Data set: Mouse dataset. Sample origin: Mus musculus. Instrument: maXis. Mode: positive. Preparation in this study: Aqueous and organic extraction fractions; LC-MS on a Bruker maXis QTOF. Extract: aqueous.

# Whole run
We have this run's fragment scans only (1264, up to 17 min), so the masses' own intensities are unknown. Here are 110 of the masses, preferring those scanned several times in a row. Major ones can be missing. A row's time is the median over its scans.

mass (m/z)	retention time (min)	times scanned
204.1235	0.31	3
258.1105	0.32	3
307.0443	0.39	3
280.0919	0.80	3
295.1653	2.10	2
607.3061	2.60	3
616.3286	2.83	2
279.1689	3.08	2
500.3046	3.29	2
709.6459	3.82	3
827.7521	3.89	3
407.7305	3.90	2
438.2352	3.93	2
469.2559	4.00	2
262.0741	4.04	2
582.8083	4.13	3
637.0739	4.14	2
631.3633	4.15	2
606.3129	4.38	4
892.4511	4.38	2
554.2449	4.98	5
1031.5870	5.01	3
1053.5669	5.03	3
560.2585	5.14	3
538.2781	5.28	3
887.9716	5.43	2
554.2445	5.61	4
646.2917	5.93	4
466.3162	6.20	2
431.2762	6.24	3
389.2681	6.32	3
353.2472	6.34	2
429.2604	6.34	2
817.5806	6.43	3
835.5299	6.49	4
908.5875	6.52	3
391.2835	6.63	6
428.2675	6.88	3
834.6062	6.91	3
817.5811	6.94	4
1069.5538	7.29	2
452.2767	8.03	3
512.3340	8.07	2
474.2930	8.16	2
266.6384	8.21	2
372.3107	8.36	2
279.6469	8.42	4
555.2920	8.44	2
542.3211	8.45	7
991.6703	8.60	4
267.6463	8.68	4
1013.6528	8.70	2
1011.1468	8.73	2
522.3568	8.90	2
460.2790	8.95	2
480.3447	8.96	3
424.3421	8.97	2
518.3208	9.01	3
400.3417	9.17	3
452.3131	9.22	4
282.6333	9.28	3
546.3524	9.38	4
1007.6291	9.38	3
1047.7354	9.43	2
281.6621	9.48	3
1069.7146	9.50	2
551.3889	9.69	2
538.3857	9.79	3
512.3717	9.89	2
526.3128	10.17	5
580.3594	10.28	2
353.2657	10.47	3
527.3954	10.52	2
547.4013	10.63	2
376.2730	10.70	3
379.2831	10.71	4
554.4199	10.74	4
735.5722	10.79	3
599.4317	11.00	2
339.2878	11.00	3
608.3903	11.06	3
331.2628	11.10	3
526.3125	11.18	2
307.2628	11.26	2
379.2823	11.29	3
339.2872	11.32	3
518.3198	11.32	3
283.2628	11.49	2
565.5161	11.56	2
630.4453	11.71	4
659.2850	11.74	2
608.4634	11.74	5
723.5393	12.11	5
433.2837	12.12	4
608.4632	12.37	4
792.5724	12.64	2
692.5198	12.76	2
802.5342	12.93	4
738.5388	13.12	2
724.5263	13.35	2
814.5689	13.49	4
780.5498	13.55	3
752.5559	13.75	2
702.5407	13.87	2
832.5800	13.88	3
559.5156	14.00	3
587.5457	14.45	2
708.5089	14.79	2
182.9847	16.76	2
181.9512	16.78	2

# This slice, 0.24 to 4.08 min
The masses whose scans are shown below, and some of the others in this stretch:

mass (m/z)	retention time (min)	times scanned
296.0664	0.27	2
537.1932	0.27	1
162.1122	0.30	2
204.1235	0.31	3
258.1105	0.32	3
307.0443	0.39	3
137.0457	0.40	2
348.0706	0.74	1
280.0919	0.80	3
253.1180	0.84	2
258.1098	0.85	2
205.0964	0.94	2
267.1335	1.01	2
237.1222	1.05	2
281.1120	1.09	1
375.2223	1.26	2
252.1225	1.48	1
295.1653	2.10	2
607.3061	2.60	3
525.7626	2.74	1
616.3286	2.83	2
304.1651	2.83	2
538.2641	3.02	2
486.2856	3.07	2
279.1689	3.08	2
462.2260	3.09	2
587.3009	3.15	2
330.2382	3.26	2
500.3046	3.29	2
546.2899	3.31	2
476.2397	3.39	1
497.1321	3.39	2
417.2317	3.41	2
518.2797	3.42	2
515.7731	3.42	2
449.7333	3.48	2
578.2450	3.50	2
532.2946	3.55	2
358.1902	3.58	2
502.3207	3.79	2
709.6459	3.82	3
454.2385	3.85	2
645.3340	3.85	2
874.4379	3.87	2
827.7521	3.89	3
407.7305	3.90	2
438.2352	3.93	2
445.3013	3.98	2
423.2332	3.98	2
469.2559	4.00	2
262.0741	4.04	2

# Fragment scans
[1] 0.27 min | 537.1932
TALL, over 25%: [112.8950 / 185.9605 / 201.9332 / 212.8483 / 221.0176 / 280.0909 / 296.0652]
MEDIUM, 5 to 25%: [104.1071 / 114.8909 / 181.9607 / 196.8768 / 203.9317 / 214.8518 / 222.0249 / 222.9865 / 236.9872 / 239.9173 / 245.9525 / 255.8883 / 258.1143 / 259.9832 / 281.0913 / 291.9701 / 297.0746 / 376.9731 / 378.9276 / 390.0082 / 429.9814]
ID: Likely Glycero-3-phosphocholine, C[N+](C)(C)CCOP(=O)([O-])OCC(O)CO or a close isomer (C8H20NO6P, [2M+Na]+). Another ion of the same compound would help confirm this.
Peak formulas, by exact mass:
104.1071 = C5H14NO+
222.0249 = C6H8NO8+
296.0652 = C6H20NO8P2+
297.0746 = C7H20N2NaO5P2+

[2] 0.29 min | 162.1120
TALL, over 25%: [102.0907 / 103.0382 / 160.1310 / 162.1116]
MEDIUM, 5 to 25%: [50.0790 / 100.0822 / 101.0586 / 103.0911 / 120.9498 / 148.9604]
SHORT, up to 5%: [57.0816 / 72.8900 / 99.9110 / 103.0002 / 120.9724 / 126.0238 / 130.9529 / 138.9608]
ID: The ion is C7H16NO3+. A better scan would help confirm this.
Peak formulas, by exact mass:
101.0586 = C5H9O2+
102.0907 = C5H12NO+
103.0382 = C4H7O3+
162.1116 = precursor

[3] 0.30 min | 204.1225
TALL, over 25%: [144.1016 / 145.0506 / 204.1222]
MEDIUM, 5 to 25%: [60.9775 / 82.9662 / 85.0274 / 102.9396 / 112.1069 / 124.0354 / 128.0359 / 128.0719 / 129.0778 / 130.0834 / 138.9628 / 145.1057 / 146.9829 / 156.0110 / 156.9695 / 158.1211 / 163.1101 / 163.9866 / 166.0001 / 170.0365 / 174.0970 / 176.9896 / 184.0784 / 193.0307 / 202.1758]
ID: The ion is C9H18NO4+.
Peak formulas, by exact mass:
85.0274 = C4H5O2+
144.1016 = C7H14NO2+
204.1222 = precursor

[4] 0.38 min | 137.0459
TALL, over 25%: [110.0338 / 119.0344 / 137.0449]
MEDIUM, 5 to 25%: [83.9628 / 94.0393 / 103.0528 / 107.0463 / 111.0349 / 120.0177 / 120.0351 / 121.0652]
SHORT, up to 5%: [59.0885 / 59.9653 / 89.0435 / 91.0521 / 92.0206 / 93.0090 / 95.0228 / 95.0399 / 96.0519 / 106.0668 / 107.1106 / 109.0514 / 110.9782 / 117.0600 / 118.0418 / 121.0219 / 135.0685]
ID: Ion C5H5N4O+, likely [M+H]+ of C5H4N4O; structure open.
Possible structures for C5H4N4O [M+H]+ (probability):
Allopurinol, Oc1ncnc2n[nH]cc12, p=38%
Hypoxanthine, Oc1ncnc2nc[nH]c12, p=14%
2-Hydroxypurine, O=c1ncc2[nH]cnc2[nH]1, p=4%
other, p=44%
Peak formulas, by exact mass:
94.0393 = C4H4N3+
95.0228 = C4H3N2O+
110.0338 = C4H4N3O+
119.0344 = C5H3N4+
137.0449 = precursor

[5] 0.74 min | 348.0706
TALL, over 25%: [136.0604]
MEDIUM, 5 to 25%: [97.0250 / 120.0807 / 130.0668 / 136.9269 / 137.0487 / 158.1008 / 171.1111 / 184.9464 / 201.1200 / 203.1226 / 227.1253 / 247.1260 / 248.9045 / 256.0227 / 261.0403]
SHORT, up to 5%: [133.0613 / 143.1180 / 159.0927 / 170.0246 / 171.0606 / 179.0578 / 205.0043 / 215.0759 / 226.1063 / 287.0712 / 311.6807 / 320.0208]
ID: Tentatively adenosine 5'-monophosphate, Nc1ncnc2c1ncn2C1OC(COP(=O)(O)O)C(O)C1O or a related isomer (C10H14N5O7P, [M+H]+). Class: Purine nucleotides.
Possible structures for C10H14N5O7P [M+H]+ (probability):
adenosine 5'-monophosphate, Nc1ncnc2c1ncn2C1OC(COP(=O)(O)O)C(O)C1O, p=38%
2'-Adenylic acid, Nc1ncnc2c1ncn2C1OC(CO)C(O)C1OP(=O)(O)O, p=7%
Alpha-adenosine monophosphate, Nc1ncnc2ncn(C3OC(COP(=O)(O)O)C(O)C3O)c12, p=3%
other, p=52%
Peak formulas, by exact mass:
120.0807 = C8H10N+
133.0613 = C4H9N2O3+
143.1180 = C7H15N2O+
171.1111 = C8H15N2O2+
179.0578 = C5H12N2O3P+
215.0759 = C7H11N4O4+
256.0227 = C7H7N5O4P+

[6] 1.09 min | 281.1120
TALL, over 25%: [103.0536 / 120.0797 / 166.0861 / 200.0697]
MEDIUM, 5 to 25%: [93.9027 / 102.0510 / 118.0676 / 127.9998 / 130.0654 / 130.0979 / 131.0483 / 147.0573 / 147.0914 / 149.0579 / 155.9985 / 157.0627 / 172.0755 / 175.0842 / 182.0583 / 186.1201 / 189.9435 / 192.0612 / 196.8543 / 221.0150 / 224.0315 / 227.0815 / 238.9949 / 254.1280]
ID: Likely Asp-Phe, NC(CC(=O)O)C(=O)NC(Cc1ccccc1)C(=O)O or a close isomer (C13H16N2O5, [M+H]+).
Peak formulas, by exact mass:
103.0536 = C8H7+
120.0797 = C8H10N+
130.0654 = C9H8N+
131.0483 = C9H7O+
147.0914 = C9H11N2+
149.0579 = C9H9O2+
157.0627 = C11H9O+
166.0861 = C9H12NO2+
172.0755 = C11H10NO+
175.0842 = C10H11N2O+
182.0583 = C12H8NO+
200.0697 = C12H10NO2+
227.0815 = C13H11N2O2+

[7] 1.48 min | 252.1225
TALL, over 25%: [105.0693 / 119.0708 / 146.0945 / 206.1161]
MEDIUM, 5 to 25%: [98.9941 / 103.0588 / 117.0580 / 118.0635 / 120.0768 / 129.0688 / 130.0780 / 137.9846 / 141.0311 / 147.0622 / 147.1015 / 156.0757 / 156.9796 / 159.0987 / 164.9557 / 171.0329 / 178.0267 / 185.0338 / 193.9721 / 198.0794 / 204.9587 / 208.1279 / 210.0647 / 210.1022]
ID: Ion C13H18NO4+, likely [M+H]+ of C13H17NO4; structure open.
Peak formulas, by exact mass:
105.0693 = C8H9+
118.0635 = C8H8N+
119.0708 = C5H11O3+
129.0688 = C10H9+
146.0945 = C10H12N+
147.1015 = C7H15O3+
206.1161 = C12H16NO2+

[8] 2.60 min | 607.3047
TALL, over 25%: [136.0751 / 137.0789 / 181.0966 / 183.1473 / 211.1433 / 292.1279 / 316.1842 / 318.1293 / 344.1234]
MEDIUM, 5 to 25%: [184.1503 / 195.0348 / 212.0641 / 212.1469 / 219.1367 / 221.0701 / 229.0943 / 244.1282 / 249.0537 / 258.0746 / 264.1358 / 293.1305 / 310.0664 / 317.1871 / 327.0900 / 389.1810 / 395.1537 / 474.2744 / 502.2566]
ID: Ion C28H43N6O9+, likely [M+H]+ of C28H42N6O9; structure open.
Possible structures for C28H42N6O9 [M+H]+ (probability):
CC(C)CC(NC(=O)C1CCCN1C(=O)C(CCC(N)=O)NC(=O)C(N)Cc1ccc(O)cc1)C(=O)NC(CO)C(=O)O (in silico), p=8%
CCC(C)C(NC(=O)C1CCCN1C(=O)C(CCC(N)=O)NC(=O)C(N)Cc1ccc(O)cc1)C(=O)NC(CO)C(=O)O (in silico), p=5%
other, p=87%
Peak formulas, by exact mass:
136.0751 = C8H10NO+
181.0966 = C9H13N2O2+
211.1433 = C11H19N2O2+
219.1367 = C14H19O2+
221.0701 = C14H9N2O+
244.1282 = C10H18N3O4+
249.0537 = C16H9O3+
292.1279 = C14H18N3O4+
344.1234 = C17H18N3O5+
502.2566 = C26H36N3O7+

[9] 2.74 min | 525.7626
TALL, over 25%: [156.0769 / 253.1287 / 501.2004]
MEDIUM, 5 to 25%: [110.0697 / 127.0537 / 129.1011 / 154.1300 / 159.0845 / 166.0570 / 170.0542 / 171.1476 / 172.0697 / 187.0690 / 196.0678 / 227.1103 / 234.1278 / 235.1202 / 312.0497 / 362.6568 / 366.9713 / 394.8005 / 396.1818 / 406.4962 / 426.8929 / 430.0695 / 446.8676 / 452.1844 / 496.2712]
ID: By mass alone: 172.0697 C6H10N3O3+, 170.0542 C6H8N3O3+, 127.0537 C10H7+. No formula scored well. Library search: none.

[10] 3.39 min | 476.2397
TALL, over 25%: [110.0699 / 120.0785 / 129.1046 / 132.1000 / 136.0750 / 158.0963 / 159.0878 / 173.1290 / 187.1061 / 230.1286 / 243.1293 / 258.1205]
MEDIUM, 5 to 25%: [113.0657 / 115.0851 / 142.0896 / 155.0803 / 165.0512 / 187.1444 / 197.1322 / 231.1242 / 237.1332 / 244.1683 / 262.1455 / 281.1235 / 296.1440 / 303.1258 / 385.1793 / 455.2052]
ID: By mass alone: 158.0963 C11H12N+, 115.0851 C5H11N2O+. No formula scored well. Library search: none.

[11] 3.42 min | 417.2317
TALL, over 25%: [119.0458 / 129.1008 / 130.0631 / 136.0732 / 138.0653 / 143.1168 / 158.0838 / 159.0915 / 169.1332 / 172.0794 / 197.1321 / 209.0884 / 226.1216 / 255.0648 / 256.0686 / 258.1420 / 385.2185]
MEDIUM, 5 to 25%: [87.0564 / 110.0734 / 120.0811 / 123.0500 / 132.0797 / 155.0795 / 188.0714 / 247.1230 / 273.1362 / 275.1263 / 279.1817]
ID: By mass alone: 120.0811 C8H10N+, 87.0564 C3H7N2O+. Commonly read as 120.0811 (phenylalanine immonium), though other structures fit. No formula scored well. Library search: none.

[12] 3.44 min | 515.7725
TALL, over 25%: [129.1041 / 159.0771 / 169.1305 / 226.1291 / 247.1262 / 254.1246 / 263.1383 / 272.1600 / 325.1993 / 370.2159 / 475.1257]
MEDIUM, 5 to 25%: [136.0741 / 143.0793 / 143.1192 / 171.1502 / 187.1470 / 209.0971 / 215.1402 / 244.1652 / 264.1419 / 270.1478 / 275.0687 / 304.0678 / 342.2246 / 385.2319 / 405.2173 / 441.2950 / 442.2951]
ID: No formula scored well. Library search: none.

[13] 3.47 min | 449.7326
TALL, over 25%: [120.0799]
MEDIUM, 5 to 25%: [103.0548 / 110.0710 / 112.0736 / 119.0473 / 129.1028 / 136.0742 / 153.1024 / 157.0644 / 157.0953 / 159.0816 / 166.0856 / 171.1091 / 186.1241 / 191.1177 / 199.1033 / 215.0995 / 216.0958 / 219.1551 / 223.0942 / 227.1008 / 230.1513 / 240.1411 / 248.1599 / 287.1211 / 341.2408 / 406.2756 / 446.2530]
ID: By mass alone: 129.1028 C6H13N2O+, 103.0548 C8H7+. No formula scored well. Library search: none.

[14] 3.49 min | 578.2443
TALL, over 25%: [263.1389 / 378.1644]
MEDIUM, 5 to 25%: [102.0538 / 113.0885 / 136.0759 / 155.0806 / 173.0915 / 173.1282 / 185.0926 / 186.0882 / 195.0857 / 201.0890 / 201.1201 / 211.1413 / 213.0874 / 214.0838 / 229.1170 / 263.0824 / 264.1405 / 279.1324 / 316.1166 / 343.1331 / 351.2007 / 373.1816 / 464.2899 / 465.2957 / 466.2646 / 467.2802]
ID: By mass alone: 102.0538 C4H8NO2+. No formula scored well. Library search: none.

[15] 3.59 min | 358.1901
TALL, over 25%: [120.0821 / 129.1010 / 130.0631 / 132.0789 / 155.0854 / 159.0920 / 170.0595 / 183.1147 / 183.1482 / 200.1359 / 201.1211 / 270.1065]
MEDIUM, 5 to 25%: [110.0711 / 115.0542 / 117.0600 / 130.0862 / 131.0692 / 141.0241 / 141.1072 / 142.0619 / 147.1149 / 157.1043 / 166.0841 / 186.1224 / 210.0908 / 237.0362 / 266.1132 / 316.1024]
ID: By mass alone: 155.0854 C12H11+, 115.0542 C9H7+. No formula scored well. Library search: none.

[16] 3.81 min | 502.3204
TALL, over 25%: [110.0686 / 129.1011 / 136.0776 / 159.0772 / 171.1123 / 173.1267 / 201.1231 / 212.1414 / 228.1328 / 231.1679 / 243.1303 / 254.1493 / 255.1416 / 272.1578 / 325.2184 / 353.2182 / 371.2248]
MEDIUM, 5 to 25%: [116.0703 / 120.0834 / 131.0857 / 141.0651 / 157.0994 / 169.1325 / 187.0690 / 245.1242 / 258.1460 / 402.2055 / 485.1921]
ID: Ion C23H44N5O7+, likely [M+H]+ of C23H43N5O7; structure open. A better scan would help confirm this.
Peak formulas, by exact mass:
116.0703 = C5H10NO2+
129.1011 = C6H13N2O+
131.0857 = C10H11+
141.0651 = C6H9N2O2+
157.0994 = C12H13+
159.0772 = C6H11N2O3+
169.1325 = C9H17N2O+
171.1123 = C8H15N2O2+
173.1267 = C8H17N2O2+
201.1231 = C9H17N2O3+
212.1414 = C15H18N+
228.1328 = C10H18N3O3+
243.1303 = C6H19N4O6+
245.1242 = C9H17N4O4+
254.1493 = C12H20N3O3+
255.1416 = C10H23O7+
325.2184 = C15H33O7+
371.2248 = C17H31N4O5+

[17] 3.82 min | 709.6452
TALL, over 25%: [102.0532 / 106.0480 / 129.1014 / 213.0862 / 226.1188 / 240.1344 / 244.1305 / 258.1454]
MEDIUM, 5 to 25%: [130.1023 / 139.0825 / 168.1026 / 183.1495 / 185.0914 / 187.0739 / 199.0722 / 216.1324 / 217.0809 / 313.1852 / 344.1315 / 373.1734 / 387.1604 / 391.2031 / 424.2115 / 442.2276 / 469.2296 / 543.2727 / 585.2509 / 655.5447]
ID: By mass alone: 106.0480 C3H8NO3+, 102.0532 C4H8NO2+. Ranked ion formulas (unconfirmed): C43H85N2O5+, score 0.25. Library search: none.

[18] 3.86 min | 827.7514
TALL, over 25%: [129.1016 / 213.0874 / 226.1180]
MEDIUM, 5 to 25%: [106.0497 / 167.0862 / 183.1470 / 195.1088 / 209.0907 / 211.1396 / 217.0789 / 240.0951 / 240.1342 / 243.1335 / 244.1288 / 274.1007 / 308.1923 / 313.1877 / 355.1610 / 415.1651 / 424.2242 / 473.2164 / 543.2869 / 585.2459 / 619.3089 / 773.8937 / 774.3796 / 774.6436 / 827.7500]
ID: By mass alone: 106.0497 C3H8NO3+. No formula scored well. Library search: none.

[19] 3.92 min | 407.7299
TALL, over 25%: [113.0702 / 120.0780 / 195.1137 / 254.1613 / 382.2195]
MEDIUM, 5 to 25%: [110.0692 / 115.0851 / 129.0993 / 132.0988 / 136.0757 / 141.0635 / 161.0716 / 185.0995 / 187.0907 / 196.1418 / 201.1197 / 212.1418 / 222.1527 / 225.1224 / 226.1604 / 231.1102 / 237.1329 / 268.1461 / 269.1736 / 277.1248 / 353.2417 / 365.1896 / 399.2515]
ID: By mass alone: 115.0851 C5H11N2O+. No formula scored well. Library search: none.

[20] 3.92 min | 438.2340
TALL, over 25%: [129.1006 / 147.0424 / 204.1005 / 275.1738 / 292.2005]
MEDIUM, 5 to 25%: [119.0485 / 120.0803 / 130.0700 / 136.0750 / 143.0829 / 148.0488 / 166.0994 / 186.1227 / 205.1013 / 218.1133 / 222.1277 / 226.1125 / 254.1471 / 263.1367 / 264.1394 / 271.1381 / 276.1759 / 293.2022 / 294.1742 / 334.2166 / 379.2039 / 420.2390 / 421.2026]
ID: [M+H]+ of C25H31N3O4; best candidate, uncertain: Dicoumaroyl Spermidine, O=C(C=Cc1ccc(O)cc1)NCCCCNCCCNC(=O)C=Cc1ccc(O)cc1. A better scan would help confirm this.
Possible structures for C25H31N3O4 [M+H]+ (probability):
Dicoumaroyl Spermidine, O=C(C=Cc1ccc(O)cc1)NCCCCNCCCNC(=O)C=Cc1ccc(O)cc1, p=61%
other, p=39%
Peak formulas, by exact mass:
119.0485 = C8H7O+
120.0803 = C8H10N+
129.1006 = C6H13N2O+
136.0750 = C8H10NO+
148.0488 = C7H6N3O+
186.1227 = C8H16N3O2+
204.1005 = C12H14NO2+
218.1133 = C8H16N3O4+
222.1277 = C16H16N+
254.1471 = C12H20N3O3+
263.1367 = C14H19N2O3+
264.1394 = C18H18NO+
275.1738 = C16H23N2O2+
292.2005 = C16H26N3O2+
334.2166 = C23H28NO+

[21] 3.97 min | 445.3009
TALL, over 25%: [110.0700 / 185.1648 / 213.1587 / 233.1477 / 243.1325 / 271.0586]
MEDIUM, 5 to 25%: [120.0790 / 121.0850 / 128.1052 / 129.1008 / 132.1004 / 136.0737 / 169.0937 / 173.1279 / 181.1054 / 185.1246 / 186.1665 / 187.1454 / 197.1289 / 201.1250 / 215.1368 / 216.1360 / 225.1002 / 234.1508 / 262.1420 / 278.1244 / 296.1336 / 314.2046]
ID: Ion C21H41N4O6+, likely [M+H]+ of C21H40N4O6; structure open.
Peak formulas, by exact mass:
110.0700 = C5H8N3+
120.0790 = C8H10N+
129.1008 = C6H13N2O+
132.1004 = C6H14NO2+
173.1279 = C8H17N2O2+
181.1054 = C7H17O5+
185.1648 = C10H21N2O+
197.1289 = C10H17N2O2+
213.1587 = C11H21N2O2+
215.1368 = C10H19N2O3+
225.1002 = C14H13N2O+
233.1477 = C10H21N2O4+
243.1325 = C11H19N2O4+
314.2046 = C15H28N3O4+

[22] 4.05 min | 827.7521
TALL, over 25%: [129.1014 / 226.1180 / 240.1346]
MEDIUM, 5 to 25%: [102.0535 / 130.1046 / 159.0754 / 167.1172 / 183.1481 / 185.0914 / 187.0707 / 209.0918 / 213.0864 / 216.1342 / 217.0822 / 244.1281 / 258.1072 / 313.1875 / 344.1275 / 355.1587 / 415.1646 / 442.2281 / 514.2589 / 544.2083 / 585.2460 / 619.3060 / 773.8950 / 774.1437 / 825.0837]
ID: By mass alone: 102.0535 C4H8NO2+. No formula scored well. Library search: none.

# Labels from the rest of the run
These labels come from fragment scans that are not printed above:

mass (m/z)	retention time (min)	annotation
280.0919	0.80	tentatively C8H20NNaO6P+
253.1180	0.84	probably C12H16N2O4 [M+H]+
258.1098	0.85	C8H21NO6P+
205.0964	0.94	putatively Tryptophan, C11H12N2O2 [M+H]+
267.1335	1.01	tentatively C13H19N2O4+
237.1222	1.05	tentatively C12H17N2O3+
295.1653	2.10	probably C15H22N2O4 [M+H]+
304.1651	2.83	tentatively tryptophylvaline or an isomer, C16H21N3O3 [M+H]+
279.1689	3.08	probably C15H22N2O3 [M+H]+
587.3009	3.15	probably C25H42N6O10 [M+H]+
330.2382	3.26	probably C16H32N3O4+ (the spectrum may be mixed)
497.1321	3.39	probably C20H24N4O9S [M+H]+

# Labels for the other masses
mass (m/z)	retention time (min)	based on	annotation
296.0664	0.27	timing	probably [M+K]+ of the molecule that gives 537.1932 (likely Glycero-3-phosphocholine or an isomer)
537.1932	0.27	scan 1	likely Glycero-3-phosphocholine or an isomer, C8H20NO6P [2M+Na]+
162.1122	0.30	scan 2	probably C7H16NO3+
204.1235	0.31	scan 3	C9H18NO4+
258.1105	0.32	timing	probably [M+H]+ of the molecule that gives 537.1932 (likely Glycero-3-phosphocholine or an isomer)
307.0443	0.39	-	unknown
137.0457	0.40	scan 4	probably C5H4N4O [M+H]+
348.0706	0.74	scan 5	tentatively adenosine 5'-monophosphate or an isomer, C10H14N5O7P [M+H]+
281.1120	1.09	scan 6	likely Asp-Phe or an isomer, C13H16N2O5 [M+H]+
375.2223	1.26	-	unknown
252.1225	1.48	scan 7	probably C13H17NO4 [M+H]+
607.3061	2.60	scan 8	probably C28H42N6O9 [M+H]+
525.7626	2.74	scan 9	unknown
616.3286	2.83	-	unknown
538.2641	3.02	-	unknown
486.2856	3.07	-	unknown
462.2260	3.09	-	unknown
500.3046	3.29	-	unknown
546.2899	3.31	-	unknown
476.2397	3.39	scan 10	unknown
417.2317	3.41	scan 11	unknown
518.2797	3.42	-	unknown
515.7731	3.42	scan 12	unknown
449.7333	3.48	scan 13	unknown
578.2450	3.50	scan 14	unknown
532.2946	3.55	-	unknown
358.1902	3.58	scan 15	unknown
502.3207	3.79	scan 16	probably C23H43N5O7 [M+H]+
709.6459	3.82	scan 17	unknown
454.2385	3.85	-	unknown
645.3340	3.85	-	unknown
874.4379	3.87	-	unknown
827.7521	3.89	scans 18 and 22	unknown
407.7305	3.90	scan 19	unknown
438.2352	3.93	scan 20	tentatively Dicoumaroyl Spermidine, C25H31N3O4 [M+H]+
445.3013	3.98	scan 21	probably C21H40N4O6 [M+H]+
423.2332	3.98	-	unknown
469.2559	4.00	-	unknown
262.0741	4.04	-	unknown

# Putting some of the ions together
- At 0.27 min, 3 masses probably come from one molecule, likely Glycero-3-phosphocholine or an isomer (C8H20NO6P): 537.1932 [2M+Na]+, 258.1105 [M+H]+ and 296.0664 [M+K]+.